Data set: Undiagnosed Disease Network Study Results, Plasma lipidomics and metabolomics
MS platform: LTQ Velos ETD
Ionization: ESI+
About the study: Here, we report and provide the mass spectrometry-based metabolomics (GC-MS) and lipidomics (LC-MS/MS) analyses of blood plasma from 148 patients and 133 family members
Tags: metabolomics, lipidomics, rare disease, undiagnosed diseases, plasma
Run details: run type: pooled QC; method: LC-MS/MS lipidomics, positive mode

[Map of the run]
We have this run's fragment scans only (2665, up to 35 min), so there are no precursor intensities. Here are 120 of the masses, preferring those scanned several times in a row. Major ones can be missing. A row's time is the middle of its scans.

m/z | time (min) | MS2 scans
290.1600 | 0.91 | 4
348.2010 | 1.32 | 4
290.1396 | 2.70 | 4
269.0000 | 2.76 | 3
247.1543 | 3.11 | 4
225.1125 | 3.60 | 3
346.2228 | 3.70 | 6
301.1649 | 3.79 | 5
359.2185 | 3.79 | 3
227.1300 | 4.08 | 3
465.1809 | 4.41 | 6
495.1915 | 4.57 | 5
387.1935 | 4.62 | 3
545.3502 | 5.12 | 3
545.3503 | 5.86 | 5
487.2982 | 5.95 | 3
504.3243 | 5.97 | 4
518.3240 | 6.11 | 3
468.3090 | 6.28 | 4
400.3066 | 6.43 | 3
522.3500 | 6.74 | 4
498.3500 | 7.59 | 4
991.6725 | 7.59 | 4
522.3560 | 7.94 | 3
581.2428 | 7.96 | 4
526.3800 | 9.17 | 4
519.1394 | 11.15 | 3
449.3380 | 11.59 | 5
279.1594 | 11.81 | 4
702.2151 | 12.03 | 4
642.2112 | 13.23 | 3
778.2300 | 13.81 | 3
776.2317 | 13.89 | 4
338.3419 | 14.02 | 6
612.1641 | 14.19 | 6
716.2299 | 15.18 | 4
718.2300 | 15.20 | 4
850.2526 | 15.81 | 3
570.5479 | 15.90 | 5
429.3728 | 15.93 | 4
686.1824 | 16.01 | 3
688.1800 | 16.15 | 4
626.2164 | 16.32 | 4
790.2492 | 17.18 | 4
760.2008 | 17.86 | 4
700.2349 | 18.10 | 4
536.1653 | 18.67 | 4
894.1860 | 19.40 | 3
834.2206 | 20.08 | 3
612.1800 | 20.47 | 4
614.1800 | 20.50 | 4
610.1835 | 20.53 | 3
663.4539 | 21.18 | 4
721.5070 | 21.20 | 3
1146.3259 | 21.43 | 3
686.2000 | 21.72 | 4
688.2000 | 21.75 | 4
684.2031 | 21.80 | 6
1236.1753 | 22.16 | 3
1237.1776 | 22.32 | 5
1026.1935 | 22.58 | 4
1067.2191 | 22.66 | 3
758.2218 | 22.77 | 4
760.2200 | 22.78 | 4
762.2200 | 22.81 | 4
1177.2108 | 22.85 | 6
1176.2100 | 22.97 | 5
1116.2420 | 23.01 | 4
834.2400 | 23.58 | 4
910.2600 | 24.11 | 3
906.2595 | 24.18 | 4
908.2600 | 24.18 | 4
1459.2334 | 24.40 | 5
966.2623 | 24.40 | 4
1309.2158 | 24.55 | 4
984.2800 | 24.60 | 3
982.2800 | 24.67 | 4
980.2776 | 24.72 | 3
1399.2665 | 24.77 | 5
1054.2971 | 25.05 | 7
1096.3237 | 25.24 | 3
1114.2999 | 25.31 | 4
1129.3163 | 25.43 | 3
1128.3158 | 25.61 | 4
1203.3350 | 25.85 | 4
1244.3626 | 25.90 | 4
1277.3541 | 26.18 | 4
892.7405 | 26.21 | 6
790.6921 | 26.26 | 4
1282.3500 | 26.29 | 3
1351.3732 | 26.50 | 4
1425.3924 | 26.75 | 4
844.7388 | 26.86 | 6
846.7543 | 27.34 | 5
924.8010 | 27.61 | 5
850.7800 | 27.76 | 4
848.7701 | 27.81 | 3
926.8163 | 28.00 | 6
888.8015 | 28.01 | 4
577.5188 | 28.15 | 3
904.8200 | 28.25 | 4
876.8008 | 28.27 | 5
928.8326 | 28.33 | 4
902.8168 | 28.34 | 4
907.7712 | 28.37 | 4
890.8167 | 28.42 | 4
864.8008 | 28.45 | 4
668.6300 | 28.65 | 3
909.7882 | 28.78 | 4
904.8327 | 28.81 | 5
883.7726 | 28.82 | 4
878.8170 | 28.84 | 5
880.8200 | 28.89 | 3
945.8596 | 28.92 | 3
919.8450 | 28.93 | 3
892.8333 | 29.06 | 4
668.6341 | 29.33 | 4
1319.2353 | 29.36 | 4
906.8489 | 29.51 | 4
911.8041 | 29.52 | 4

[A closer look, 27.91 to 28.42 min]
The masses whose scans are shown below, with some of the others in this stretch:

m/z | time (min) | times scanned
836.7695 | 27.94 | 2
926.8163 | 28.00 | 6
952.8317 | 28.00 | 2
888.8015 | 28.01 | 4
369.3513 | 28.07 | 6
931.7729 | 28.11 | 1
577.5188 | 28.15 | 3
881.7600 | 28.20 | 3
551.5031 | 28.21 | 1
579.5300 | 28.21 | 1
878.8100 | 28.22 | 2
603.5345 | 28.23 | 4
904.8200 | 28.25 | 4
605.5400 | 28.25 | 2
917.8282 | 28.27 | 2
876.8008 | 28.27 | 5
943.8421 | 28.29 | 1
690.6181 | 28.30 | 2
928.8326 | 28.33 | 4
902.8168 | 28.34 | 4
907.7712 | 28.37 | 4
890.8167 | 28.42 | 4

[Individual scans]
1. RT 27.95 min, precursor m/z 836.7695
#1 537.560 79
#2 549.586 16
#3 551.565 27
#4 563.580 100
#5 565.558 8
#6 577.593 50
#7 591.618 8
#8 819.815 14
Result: Best ion formula, uncertain: C52H102NO6+. (p = 0.62).
Peak assignments: 537.560: C36H73O2+ | 563.580: C38H75O2+ | 565.558: C37H73O3+ | 577.593: C39H77O2+

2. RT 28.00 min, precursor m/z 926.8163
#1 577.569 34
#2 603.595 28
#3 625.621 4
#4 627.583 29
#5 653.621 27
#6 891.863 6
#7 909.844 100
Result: Best ion formula, uncertain: C59H108NO6+. (p = 0.55).
Peak assignments: 577.569: C42H73+ | 653.621: C45H81O2+

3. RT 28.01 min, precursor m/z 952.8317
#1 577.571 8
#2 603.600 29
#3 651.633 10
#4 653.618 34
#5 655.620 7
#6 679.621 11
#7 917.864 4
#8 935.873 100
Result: Best ion formula, uncertain: C61H110NO6+. Much of the strong signal is not assigned to this ion.

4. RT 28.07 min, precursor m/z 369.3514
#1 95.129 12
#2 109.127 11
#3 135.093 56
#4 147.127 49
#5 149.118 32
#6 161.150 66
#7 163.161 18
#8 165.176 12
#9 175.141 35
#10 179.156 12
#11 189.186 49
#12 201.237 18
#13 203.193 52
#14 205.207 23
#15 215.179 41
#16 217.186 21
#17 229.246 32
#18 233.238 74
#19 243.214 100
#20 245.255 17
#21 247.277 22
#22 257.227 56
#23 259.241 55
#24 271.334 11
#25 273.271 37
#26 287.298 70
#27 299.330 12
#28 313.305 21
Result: Best ion formula, uncertain: C27H45+. A better scan would help confirm this. Much of the strong signal is not assigned to this ion.

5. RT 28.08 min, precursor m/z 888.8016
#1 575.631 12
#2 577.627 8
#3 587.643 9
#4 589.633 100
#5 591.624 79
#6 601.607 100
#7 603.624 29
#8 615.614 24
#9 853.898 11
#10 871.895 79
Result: Best ion formula, uncertain: C56H106NO6+.

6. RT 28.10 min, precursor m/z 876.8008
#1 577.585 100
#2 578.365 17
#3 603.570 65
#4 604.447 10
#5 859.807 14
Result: Best ion formula, uncertain: C55H106NO6+. A better scan would help confirm this.

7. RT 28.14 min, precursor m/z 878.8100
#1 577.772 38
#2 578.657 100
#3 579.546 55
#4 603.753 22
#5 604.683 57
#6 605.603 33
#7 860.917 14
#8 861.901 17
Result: Best ion formula, uncertain: C55H106NO6+. What was isolated is the M+2 isotope of that ion.

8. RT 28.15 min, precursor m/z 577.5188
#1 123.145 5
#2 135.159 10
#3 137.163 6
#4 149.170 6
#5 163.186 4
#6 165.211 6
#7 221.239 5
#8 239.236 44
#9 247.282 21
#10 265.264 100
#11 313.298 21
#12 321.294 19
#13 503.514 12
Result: Ion formula C37H69O4+; adduct and structure open. A better scan would help confirm this.

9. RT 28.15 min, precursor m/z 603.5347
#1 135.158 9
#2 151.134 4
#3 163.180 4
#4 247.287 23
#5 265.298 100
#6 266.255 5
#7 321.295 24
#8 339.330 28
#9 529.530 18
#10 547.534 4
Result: Ion formula C39H71O4+; adduct and structure open. A better scan would help confirm this.

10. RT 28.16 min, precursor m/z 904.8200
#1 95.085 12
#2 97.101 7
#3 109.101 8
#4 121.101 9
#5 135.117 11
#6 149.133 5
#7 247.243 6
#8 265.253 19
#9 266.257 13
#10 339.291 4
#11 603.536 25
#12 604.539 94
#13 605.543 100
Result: Best ion formula, uncertain: C57H108NO6+. What was isolated is the M+2 isotope of that ion.

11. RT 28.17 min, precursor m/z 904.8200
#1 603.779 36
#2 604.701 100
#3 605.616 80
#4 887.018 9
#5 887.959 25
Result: Best ion formula, uncertain: C57H108NO6+. What was isolated is the M+2 isotope of that ion.

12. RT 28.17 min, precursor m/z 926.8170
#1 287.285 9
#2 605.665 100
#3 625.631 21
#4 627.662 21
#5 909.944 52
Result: Ion formula C59H108NO6+; adduct and structure open.

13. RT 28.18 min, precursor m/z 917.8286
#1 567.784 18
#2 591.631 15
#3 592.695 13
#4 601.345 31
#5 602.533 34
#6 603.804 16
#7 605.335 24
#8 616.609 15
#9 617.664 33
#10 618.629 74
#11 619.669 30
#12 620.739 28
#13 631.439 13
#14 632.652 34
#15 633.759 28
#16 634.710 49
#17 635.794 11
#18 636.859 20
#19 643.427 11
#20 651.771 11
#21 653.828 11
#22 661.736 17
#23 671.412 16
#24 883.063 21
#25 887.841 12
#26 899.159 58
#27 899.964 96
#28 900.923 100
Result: Best ion formula, uncertain: C57H109N2O6+. A better scan would help confirm this.

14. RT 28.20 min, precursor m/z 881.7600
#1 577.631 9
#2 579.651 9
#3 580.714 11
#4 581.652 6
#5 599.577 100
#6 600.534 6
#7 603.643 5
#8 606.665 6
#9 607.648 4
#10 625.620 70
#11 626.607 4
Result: Likely formula C55H102O6 ([M+Na]+, ion C55H102NaO6+). (p = 0.91). Class: Glycerolipids. A better scan would help confirm this.
Peak assignments: 577.631: C40H81O+ | 603.643: C42H83O+

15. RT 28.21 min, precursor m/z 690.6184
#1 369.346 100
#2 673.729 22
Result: Best ion formula, uncertain: C47H80NO2+. Much of the strong signal is not assigned to this ion.

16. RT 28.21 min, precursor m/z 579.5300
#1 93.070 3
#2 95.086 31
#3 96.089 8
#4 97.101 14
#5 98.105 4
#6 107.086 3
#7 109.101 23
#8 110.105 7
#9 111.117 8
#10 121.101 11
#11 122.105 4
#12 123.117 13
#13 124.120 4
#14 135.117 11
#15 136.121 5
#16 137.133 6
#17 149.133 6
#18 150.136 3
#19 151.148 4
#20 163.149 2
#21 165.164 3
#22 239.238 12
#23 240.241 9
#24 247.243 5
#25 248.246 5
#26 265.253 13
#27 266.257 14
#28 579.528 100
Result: Fragments with one fitting formula: 165.164 C12H21+, 163.149 C12H19+, 151.148 C11H19+, 149.133 C11H17+, 137.133 C10H17+, 135.117 C10H15+, 123.117 C9H15+, 121.101 C9H13+, 111.117 C8H15+, 109.101 C8H13+, 107.086 C8H11+, 97.101 C7H13+, 95.086 C7H11+, 93.070 C7H9+.

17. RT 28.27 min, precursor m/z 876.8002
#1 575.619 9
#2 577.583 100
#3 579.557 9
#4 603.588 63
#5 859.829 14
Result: Ion formula C55H106NO6+; adduct and structure open. A better scan would help confirm this.

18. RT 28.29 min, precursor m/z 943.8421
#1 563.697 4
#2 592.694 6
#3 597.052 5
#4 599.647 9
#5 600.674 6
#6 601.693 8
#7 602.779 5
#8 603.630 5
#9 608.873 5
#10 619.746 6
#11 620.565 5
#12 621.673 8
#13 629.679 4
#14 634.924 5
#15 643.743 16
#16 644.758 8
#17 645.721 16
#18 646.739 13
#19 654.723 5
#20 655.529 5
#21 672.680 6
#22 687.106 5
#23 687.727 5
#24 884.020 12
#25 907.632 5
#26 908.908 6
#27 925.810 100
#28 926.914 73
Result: Best ion formula, uncertain: C59H111N2O6+. Another ion of the same compound would help confirm this.

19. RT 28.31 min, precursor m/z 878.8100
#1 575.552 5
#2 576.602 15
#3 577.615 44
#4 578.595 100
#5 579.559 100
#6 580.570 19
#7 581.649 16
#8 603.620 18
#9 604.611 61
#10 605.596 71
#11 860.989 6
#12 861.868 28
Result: Best ion formula, uncertain: C55H106NO6+. What was isolated is the M+2 isotope of that ion.

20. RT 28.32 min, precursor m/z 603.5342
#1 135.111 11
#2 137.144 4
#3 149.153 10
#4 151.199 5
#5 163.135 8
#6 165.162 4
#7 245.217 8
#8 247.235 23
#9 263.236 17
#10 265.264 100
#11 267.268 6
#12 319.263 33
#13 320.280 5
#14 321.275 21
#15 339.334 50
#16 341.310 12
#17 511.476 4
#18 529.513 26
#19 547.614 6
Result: Best ion formula, uncertain: C39H71O4+. A better scan would help confirm this.

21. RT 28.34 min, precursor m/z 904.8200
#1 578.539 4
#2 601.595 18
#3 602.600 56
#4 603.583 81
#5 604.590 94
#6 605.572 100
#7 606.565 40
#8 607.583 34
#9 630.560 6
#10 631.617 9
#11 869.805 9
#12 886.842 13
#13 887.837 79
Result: Best ion formula, uncertain: C57H108NO6+. What was isolated is the M+2 isotope of that ion.

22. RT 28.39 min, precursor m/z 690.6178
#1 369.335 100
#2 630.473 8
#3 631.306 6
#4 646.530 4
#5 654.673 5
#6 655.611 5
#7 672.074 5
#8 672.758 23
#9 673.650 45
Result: Best ion formula, uncertain: C47H80NO2+. A better scan would help confirm this. Much of the strong signal is not assigned to this ion.

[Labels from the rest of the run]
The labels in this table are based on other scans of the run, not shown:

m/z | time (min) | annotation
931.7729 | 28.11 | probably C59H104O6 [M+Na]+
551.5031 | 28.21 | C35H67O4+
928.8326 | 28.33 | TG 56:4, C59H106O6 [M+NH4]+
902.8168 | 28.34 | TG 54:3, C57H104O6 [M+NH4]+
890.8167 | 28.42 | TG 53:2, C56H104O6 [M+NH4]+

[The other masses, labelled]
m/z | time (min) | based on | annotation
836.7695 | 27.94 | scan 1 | tentatively C52H102NO6+
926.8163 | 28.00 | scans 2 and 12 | tentatively C59H108NO6+
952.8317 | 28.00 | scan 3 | tentatively C61H110NO6+ (the spectrum may be mixed)
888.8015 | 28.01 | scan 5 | tentatively C56H106NO6+
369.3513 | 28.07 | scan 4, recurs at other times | tentatively C27H45+ (the spectrum may be mixed) (perhaps background, or a peak's tail)
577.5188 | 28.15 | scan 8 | probably C37H69O4+
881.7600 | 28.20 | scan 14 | probably C55H102O6 [M+Na]+
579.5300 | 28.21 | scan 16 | unknown
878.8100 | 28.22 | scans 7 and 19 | perhaps an isotope peak of C55H106NO6+
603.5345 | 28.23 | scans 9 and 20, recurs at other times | probably C39H71O4+ (perhaps background, or a peak's tail)
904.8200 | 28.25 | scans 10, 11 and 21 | perhaps an isotope peak of C57H108NO6+
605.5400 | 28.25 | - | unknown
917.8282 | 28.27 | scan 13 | tentatively C57H109N2O6+
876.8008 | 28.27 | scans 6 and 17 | tentatively C55H106NO6+
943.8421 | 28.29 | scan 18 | tentatively C59H111N2O6+
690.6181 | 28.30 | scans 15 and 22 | tentatively C47H80NO2+ (the spectrum may be mixed)
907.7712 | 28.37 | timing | probably [M+Na]+ of the molecule that gives 902.8168 (TG 54:3)

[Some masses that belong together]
- At 28.34 min, 2 masses probably come from one molecule, TG 54:3 (C57H104O6): 902.8168 [M+NH4]+ and 907.7712 [M+Na]+.